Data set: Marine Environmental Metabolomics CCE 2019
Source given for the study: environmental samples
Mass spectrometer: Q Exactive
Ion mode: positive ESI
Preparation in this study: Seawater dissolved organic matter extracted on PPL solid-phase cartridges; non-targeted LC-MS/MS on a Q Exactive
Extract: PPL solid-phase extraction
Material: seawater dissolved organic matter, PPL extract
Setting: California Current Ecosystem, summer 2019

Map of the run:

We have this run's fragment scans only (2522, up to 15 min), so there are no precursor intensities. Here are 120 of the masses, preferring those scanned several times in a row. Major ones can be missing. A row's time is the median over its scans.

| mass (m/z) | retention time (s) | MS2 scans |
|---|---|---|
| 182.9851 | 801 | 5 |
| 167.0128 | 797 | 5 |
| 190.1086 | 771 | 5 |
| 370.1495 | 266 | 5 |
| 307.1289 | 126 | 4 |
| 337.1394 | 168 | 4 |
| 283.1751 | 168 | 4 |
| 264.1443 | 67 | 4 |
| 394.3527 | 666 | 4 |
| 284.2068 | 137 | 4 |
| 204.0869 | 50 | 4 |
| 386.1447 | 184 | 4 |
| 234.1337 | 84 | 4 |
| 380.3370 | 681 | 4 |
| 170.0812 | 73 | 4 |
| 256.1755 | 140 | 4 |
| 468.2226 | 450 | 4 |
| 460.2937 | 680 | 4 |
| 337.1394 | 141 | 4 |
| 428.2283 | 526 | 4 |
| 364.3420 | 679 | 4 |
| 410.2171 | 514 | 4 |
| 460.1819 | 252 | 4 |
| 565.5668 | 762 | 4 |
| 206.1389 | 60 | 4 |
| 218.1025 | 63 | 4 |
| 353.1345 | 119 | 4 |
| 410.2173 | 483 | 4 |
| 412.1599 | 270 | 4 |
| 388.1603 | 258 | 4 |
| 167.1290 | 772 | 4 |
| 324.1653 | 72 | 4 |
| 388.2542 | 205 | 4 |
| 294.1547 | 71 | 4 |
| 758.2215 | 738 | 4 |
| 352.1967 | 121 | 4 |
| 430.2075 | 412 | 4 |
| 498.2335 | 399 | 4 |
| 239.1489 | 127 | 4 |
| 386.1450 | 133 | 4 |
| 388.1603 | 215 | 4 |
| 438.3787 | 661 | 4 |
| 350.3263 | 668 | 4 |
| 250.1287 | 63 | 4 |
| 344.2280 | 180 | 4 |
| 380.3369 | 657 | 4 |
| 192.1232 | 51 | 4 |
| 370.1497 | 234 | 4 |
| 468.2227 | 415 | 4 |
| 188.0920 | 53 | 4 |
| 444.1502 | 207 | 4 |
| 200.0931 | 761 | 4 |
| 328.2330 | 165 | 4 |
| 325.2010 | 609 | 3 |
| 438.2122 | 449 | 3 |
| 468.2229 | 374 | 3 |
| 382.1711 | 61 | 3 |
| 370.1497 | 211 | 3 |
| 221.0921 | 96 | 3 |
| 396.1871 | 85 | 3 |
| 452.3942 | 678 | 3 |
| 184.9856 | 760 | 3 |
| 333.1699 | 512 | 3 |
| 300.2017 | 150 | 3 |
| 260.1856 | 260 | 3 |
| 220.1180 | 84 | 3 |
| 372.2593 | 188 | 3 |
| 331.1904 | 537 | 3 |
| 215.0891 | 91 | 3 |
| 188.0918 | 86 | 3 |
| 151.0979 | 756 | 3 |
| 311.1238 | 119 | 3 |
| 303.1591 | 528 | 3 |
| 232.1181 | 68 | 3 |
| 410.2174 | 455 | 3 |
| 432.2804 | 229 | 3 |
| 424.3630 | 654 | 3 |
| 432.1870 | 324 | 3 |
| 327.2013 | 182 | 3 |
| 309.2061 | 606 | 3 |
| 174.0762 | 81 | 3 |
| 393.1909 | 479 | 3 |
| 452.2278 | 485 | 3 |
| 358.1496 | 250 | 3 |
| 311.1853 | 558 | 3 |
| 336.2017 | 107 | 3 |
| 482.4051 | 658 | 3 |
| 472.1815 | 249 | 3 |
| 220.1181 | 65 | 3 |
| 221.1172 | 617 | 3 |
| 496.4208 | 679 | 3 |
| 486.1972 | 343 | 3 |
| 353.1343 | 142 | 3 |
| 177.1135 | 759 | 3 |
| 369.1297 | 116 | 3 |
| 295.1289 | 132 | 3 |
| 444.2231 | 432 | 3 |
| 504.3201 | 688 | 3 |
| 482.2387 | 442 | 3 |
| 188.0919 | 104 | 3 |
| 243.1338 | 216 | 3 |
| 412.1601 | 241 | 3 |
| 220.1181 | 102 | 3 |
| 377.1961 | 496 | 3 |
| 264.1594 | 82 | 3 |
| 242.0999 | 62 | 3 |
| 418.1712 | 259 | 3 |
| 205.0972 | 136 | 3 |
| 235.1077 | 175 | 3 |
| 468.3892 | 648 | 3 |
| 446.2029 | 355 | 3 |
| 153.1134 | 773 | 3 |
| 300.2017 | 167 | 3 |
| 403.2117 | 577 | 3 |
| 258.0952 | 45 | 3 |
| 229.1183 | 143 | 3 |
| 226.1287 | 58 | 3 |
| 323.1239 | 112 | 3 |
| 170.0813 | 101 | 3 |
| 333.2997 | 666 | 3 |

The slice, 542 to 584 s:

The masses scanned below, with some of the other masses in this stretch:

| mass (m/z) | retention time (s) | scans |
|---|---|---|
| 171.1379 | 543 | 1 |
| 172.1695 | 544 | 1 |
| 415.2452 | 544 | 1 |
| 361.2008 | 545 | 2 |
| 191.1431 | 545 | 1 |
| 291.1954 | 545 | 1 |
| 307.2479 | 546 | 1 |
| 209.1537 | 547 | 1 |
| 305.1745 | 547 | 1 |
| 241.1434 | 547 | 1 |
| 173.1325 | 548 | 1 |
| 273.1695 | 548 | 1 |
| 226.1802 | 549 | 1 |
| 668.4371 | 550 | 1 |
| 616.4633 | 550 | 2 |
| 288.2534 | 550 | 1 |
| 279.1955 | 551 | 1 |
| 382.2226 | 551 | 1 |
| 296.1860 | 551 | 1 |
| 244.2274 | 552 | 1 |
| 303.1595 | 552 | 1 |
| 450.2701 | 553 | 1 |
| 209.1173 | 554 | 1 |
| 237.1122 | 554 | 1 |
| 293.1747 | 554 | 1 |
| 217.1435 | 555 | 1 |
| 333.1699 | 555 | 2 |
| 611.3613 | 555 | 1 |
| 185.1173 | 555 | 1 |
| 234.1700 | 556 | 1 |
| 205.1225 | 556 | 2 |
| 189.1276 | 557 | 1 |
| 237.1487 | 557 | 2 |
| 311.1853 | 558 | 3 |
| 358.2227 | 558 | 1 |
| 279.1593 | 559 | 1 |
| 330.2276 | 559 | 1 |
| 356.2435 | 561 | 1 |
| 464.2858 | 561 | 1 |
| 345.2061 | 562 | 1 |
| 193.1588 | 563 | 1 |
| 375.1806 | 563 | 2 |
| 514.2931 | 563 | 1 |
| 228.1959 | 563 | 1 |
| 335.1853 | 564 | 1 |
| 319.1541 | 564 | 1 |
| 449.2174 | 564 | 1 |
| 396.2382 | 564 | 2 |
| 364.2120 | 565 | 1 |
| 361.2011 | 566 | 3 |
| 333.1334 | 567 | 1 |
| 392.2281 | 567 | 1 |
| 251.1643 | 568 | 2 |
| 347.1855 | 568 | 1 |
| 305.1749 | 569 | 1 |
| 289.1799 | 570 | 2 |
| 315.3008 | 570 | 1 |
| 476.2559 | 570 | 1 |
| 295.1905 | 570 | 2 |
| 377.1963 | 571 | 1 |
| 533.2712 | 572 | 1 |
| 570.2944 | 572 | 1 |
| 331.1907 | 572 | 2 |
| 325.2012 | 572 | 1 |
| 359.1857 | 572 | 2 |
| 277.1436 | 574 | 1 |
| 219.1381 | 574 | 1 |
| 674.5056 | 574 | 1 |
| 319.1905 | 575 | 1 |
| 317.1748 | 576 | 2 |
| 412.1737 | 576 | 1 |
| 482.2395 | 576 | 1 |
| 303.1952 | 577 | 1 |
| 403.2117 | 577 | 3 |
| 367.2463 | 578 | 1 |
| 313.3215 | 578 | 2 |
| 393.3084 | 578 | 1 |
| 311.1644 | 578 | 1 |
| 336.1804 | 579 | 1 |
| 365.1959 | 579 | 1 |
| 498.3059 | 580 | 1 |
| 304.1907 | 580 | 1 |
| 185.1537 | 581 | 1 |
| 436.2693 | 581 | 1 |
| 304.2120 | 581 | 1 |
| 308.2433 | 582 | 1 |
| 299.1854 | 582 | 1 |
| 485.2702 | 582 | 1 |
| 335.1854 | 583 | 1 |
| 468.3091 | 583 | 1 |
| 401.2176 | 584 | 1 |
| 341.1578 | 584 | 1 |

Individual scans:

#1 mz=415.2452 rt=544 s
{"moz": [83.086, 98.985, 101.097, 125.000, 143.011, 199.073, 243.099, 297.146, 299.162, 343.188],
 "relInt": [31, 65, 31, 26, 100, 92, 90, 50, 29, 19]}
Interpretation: Level 3: C18H39O8P | [M+H]+ | CCCCOCCOP(=O)(OCCOCCCC)OCCOCCC(C)O or isomer

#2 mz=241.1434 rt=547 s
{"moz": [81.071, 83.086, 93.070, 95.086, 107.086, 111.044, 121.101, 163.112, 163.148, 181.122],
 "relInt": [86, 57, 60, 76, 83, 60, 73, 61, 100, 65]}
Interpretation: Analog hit: Brassylic acid | O=C(O)CCCCCCCCCCCC(=O)O | [M+H-H2O]+ | delta +13.9793 | +O -H2. Ion formula C13H21O4+. Suggests CH2 oxidized to a carbonyl. The link is tentative.

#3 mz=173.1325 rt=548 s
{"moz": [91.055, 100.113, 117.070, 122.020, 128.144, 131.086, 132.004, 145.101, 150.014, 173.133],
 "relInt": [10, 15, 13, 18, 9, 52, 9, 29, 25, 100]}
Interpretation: Composition C13H17+; not identified further. Confidence 0.95.
Structure candidates for C13H18O [M+H-H2O]+, most likely first: 1,4,4-trimethyl-2,3-dihydronaphthalen-1-ol, CC1(C)CCC(C)(O)c2ccccc21 0.08; 2-(5,6,7,8-tetrahydronaphthalen-2-yl)propan-2-ol, CC(C)(O)c1ccc2c(c1)CCCC2 0.04; 2-(5,6,7,8-tetrahydronaphthalen-1-yl)propan-2-ol, CC(C)(O)c1cccc2c1CCCC2 0.03; none of these 0.85

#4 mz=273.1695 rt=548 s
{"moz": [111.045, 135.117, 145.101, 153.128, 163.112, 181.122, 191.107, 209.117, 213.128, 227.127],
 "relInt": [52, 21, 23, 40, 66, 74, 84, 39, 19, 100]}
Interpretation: C14H25O5+; most likely C14H24O5 as [M+H]+. No structure assigned. Confidence 0.99.

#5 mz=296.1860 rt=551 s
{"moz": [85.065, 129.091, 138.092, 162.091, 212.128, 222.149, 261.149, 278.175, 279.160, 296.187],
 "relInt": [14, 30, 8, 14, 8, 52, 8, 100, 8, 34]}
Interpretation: Composition C16H26NO4+; not identified further. Confidence 1.00.

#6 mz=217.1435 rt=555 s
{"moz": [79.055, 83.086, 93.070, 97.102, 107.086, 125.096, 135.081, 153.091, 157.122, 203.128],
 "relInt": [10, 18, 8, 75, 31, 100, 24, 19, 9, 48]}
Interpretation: Likely Dimethyl azelate, COC(=O)CCCCCCCC(=O)OC (C11H20O4, [M+H]+). Confidence 0.71.
Structure candidates for C11H20O4 [M+H]+, most likely first: Dimethyl azelate, COC(=O)CCCCCCCC(=O)OC 0.71; 10-Methoxy-10-oxodecanoic acid, COC(=O)CCCCCCCCC(=O)O 0.04; none of these 0.25

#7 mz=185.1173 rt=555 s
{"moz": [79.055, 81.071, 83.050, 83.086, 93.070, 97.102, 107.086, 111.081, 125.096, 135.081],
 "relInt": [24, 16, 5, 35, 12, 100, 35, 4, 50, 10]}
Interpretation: Composition C10H17O3+; not identified further. Confidence 1.00.

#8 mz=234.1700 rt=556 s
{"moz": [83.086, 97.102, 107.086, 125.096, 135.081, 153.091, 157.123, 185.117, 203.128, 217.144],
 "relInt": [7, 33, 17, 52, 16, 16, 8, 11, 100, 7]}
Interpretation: Comes out with scan 6, and the two masses fit one molecule, C11H20O4, as [M+H]+ there and [M+NH4]+ here. Tentatively Dimethyl azelate, COC(=O)CCCCCCCC(=O)OC (C11H20O4, [M+NH4]+). Confidence 0.52. Likely class: Fatty Acyls.
Structure candidates for C11H20O4 [M+NH4]+, most likely first: Dimethyl azelate, COC(=O)CCCCCCCC(=O)OC 0.52; 10-Methoxy-10-oxodecanoic acid, COC(=O)CCCCCCCCC(=O)O 0.06; none of these 0.42

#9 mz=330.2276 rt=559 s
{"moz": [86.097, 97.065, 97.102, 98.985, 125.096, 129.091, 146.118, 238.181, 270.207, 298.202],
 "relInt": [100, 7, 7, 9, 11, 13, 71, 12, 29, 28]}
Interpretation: C17H32NO5+; most likely C17H31NO5 as [M+H]+. No structure assigned. Confidence 0.99.

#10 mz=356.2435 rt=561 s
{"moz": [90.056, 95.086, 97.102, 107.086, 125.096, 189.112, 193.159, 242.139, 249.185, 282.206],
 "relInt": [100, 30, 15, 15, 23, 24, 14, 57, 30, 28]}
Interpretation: C19H34NO5+; most likely C19H33NO5 as [M+H]+. No structure assigned. Confidence 0.90. Likely class: Carboxylic acids and derivatives.

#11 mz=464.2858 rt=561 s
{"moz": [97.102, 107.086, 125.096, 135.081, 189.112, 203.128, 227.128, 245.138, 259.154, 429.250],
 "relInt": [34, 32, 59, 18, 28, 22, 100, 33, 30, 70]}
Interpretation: C22H42NO9+; most likely C22H38O9 as [M+NH4]+. No structure assigned. Confidence 0.94.
Structure candidates for C22H38O9 [M+NH4]+, most likely first: COC(=O)CCCCCCCC(=O)OCC(O)COC(=O)CCCCCCCC(=O)O (in silico) 0.05; COC(=O)CCCCCCCC(=O)OC(CO)COC(=O)CCCCCCCC(=O)O (in silico) 0.04; COC(=O)CCCCCCCC(=O)OCC(CO)OC(=O)CCCCCCCC(=O)O (in silico) 0.04; none of these 0.87

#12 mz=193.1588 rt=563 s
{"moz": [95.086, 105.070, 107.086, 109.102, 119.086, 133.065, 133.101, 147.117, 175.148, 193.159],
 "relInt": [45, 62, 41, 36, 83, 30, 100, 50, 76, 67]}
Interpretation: Composition C13H21O+; not identified further. May be an in-source fragment. Confidence 1.00.

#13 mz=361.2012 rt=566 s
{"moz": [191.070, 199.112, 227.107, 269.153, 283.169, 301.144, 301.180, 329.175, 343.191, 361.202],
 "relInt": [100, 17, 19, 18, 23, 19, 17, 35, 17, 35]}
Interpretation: Composition C21H29O5+; not identified further. Confidence 1.00.

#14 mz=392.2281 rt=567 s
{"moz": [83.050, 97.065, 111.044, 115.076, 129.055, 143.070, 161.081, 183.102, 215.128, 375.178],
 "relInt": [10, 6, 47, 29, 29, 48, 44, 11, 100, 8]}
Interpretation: C18H34NO8+; most likely C18H30O8 as [M+NH4]+. No structure assigned. Confidence 0.98.

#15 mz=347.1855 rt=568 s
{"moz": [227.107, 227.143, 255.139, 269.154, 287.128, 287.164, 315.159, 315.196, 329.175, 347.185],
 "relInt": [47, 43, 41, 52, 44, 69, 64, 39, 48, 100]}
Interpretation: Composition C20H27O5+; not identified further. Confidence 1.00.

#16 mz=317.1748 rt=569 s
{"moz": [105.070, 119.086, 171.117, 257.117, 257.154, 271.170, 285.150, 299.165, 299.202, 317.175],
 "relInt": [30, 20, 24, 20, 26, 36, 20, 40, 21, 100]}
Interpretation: Composition C19H25O4+; not identified further. Confidence 1.00.

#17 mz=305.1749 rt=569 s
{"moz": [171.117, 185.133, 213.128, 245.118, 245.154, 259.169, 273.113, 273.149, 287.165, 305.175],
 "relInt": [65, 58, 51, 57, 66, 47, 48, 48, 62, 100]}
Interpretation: Composition C18H25O4+; not identified further. Confidence 1.00.

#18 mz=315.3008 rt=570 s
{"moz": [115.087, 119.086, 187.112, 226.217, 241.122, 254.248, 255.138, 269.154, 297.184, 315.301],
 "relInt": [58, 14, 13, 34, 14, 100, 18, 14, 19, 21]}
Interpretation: C18H39N2O2+; most likely C18H38N2O2 as [M+H]+. No structure assigned. Confidence 0.85.

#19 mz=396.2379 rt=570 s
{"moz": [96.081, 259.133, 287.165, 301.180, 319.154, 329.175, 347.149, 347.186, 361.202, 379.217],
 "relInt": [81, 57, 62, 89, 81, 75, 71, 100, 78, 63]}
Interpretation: Composition C21H34NO6+; not identified further. Confidence 1.00.

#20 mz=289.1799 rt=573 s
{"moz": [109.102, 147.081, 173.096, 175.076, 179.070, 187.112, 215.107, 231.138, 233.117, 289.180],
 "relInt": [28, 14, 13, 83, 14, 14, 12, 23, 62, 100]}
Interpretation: Composition C18H25O3+; not identified further. Confidence 1.00. Likely class: Prenol lipids.

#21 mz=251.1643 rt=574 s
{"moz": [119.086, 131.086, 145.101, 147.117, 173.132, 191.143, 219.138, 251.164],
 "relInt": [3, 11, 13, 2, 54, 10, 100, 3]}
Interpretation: Composition C15H23O3+; not identified further. Confidence 1.00.

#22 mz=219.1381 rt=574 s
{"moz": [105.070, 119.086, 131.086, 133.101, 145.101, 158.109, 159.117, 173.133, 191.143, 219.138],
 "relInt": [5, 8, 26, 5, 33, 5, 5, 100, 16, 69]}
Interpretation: Composition C14H19O2+; not identified further. Confidence 1.00.

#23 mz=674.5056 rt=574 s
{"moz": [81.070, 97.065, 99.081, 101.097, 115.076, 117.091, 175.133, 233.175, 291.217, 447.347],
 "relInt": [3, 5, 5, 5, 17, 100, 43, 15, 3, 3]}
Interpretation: Tentatively PPG (11), CC(O)COC(C)COC(C)COC(C)COC(C)COC(C)COC(C)COC(C)COC(C)COC(C)COC(C)CO (C33H68O12, [M+NH4]+). Confidence 0.70. Likely class: Organooxygen compounds.
Structure candidates for C33H68O12 [M+NH4]+, most likely first: PPG (11), CC(O)COC(C)COC(C)COC(C)COC(C)COC(C)COC(C)COC(C)COC(C)COC(C)COC(C)CO 0.70; none of these 0.30

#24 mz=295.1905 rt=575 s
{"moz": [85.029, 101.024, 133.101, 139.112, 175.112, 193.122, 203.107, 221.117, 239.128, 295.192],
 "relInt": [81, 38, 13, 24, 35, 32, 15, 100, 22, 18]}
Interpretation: C17H27O4+; most likely C17H26O4 as [M+H]+. No structure assigned. Confidence 0.87.

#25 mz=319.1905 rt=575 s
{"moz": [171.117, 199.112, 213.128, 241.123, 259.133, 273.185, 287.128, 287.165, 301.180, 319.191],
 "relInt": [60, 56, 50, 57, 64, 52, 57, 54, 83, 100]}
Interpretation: Composition C19H27O4+; not identified further. Confidence 1.00.

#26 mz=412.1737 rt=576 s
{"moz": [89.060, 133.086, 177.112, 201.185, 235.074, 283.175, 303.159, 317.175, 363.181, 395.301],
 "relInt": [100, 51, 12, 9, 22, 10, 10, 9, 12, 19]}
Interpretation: Low-mass fragments fit 133.086 C6H13O3+, 89.060 C4H9O2+. Possible markers: 133.086 (polyethylene glycol unit), 89.060 (polyethylene glycol unit).

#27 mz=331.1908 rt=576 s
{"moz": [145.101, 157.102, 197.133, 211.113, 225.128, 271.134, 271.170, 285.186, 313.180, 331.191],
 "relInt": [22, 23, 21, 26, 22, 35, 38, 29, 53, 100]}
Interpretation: Composition C20H27O4+; not identified further. Confidence 1.00.

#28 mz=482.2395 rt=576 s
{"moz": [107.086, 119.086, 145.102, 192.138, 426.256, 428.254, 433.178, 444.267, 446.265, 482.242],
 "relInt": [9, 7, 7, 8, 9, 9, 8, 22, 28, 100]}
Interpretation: Best ion formula, uncertain: C24H36NO9+. A better scan would help confirm this. Confidence 0.83.

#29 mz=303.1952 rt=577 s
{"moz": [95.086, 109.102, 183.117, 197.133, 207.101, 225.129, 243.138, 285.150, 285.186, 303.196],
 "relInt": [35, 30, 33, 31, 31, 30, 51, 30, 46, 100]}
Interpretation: Composition C19H27O3+; not identified further. Confidence 1.00.

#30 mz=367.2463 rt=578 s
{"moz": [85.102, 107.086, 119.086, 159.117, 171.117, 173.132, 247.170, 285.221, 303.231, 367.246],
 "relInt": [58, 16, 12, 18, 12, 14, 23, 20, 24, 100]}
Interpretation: Precursor loses CH2O2 + H2O to 303.231. Low-mass fragments fit 173.132 C13H17+, 159.117 C12H15+, 119.086 C9H11+, 107.086 C8H11+, 85.102 C6H13+.

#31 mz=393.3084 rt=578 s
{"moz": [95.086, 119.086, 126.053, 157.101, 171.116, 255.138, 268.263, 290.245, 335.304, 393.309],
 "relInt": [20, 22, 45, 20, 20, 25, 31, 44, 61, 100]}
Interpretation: [M+Na]+ of C21H42N2O3; a weak lead is Myristamidopropyl betaine, CCCCCCCCCCCCCC(=O)NCCC[N+](C)(C)CC(=O)[O-] or something close to it. A better scan would help confirm this. Confidence 0.62.

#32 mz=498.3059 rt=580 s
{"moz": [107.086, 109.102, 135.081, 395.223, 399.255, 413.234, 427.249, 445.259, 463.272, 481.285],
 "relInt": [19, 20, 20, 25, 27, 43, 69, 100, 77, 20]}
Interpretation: C26H44NO8+; most likely C26H40O8 as [M+NH4]+. No structure assigned. Confidence 0.99.

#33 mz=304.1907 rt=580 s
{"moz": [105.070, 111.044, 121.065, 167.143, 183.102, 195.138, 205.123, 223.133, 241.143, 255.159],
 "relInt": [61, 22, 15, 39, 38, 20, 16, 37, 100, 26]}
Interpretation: C18H26NO3+; most likely C18H22O3 as [M+NH4]+. No structure assigned. Confidence 0.90.

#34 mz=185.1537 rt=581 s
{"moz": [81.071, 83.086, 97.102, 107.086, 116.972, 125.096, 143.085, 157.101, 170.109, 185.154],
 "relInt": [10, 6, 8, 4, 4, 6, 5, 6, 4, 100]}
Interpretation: C11H21O2+; most likely C11H20O2 as [M+H]+. No structure assigned. Confidence 0.75.

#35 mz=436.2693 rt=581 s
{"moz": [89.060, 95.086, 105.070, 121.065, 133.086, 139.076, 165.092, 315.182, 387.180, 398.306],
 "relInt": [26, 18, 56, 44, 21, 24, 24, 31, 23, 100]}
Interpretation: C24H38NO6+; most likely C24H34O6 as [M+NH4]+. No structure assigned. Confidence 0.92.

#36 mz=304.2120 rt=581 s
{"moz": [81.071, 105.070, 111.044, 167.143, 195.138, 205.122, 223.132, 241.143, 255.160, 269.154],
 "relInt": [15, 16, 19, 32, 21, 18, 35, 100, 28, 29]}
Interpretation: C15H30NO5+; most likely C15H26O5 as [M+NH4]+. No structure assigned. Confidence 0.94.

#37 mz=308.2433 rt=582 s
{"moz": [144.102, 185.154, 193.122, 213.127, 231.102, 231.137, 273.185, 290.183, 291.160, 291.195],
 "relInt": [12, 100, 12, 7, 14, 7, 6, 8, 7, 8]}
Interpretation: Composition C15H34NO5+; not identified further. This ion alone may not settle the call. Some main peaks are unassigned, so the spectrum may be mixed.

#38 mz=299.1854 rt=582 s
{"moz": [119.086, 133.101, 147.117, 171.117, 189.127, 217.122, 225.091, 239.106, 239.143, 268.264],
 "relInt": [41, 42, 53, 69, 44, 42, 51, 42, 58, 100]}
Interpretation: Composition C16H27O5+; not identified further. Confidence 1.00.

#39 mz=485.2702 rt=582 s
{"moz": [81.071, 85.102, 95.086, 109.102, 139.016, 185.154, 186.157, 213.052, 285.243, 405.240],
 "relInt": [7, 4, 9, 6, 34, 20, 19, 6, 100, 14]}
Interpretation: Low-mass fragments fit 109.102 C8H13+, 95.086 C7H11+, 81.071 C6H9+.

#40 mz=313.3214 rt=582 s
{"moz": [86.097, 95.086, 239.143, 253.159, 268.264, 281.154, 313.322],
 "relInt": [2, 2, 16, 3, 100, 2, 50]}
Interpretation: [M+H]+ of C19H40N2O; a weak lead is N-[3-(dimethylamino)propyl]tetradecanamide, CCCCCCCCCCCCCC(=O)NCCCN(C)C or something close to it. Confidence 0.62. Likely class: Fatty Acyls.

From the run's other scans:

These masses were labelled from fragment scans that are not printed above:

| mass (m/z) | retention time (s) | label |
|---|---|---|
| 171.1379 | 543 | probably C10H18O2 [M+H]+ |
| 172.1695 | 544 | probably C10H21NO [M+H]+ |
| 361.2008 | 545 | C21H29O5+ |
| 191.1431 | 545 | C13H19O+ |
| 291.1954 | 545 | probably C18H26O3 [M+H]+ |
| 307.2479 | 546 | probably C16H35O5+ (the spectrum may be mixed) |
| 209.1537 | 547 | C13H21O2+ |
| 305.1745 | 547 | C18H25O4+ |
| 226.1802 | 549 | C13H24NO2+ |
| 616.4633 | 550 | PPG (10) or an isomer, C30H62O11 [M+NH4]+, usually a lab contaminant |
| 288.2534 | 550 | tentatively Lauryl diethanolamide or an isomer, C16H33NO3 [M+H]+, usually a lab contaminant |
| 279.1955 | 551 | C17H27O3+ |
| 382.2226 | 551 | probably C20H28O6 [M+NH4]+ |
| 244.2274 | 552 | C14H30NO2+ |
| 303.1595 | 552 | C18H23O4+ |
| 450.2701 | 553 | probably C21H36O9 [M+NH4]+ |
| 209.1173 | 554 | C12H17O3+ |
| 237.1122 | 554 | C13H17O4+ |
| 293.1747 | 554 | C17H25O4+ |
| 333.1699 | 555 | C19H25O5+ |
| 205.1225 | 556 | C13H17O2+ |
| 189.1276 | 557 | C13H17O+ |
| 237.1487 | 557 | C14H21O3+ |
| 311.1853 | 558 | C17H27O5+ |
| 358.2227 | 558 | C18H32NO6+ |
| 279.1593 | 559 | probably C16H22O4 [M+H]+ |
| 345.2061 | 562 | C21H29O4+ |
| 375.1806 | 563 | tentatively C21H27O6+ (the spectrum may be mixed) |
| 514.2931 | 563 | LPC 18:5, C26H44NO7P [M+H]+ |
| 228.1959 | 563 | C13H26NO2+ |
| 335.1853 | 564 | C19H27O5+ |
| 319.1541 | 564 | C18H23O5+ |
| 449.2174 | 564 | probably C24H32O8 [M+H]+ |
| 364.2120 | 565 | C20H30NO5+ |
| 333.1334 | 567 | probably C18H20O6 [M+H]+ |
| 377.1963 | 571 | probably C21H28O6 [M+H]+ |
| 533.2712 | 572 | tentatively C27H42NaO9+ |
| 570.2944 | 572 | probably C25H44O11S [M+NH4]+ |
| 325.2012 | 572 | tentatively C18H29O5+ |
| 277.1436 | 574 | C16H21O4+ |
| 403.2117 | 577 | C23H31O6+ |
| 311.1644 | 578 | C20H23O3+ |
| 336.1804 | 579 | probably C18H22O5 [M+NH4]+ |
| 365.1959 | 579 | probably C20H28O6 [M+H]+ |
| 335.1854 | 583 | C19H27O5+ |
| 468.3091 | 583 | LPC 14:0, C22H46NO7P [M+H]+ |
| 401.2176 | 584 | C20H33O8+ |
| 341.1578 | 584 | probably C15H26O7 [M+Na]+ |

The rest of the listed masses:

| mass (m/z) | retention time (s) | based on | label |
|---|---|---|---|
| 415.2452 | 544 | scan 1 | tentatively CCCCOCCOP(=O)(OCCOCCCC)OCCOCCC(C)O or an isomer, C18H39O8P [M+H]+, usually a lab contaminant |
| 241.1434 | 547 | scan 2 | C13H21O4+ |
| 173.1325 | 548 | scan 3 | C13H17+ |
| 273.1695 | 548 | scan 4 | probably C14H24O5 [M+H]+ |
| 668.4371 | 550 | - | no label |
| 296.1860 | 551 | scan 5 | C16H26NO4+ |
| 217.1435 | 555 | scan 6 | likely Dimethyl azelate, C11H20O4 [M+H]+ |
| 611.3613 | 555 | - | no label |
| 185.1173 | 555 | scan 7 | C10H17O3+ |
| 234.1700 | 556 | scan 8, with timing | probably [M+NH4]+ of the molecule that gives 217.1435 (likely Dimethyl azelate) |
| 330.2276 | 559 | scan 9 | probably C17H31NO5 [M+H]+ |
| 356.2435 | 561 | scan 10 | probably C19H33NO5 [M+H]+ |
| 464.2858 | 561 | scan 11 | probably C22H38O9 [M+NH4]+ |
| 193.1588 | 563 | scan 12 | C13H21O+ |
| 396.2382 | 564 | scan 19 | C21H34NO6+ |
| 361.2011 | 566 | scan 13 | C21H29O5+ |
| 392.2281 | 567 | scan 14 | probably C18H30O8 [M+NH4]+ |
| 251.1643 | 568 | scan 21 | C15H23O3+ |
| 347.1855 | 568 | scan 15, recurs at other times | C20H27O5+ (perhaps background, or a peak's tail) |
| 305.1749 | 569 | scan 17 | C18H25O4+ |
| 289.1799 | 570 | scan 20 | C18H25O3+ |
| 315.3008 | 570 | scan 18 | probably C18H38N2O2 [M+H]+ |
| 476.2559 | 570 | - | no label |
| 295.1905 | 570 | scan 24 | probably C17H26O4 [M+H]+ |
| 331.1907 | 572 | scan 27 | C20H27O4+ |
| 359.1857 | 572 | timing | probably [M+H-H2O]+ of the molecule that gives 377.1963 (C21H28O6) |
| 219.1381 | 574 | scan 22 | C14H19O2+ |
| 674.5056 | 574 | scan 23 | tentatively PPG (11), C33H68O12 [M+NH4]+, usually a lab contaminant |
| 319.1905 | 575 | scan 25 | C19H27O4+ |
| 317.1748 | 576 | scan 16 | C19H25O4+ |
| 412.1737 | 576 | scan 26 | no label |
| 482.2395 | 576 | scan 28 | tentatively C24H36NO9+ |
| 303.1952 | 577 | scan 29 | C19H27O3+ |
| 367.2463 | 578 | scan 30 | no label |
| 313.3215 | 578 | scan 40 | tentatively N-[3-(dimethylamino)propyl]tetradecanamide or an isomer, C19H40N2O [M+H]+, usually a lab contaminant |
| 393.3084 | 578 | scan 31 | tentatively Myristamidopropyl betaine or an isomer, C21H42N2O3 [M+Na]+, usually a lab contaminant |
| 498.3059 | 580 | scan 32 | probably C26H40O8 [M+NH4]+ |
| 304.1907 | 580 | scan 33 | probably C18H22O3 [M+NH4]+ |
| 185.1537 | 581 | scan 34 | probably C11H20O2 [M+H]+ |
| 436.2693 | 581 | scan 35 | probably C24H34O6 [M+NH4]+ |
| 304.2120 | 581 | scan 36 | probably C15H26O5 [M+NH4]+ |
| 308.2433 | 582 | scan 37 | probably C15H34NO5+ (the spectrum may be mixed) |
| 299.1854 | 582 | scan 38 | C16H27O5+ |
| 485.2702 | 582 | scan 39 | no label |

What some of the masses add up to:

- At 555 s, 2 masses probably come from one molecule, likely Dimethyl azelate (C11H20O4): 217.1435 [M+H]+ and 234.1700 [M+NH4]+.
- At 571 s, 2 masses probably come from one molecule, C21H28O6: 377.1963 [M+H]+ and 359.1857 [M+H-H2O]+.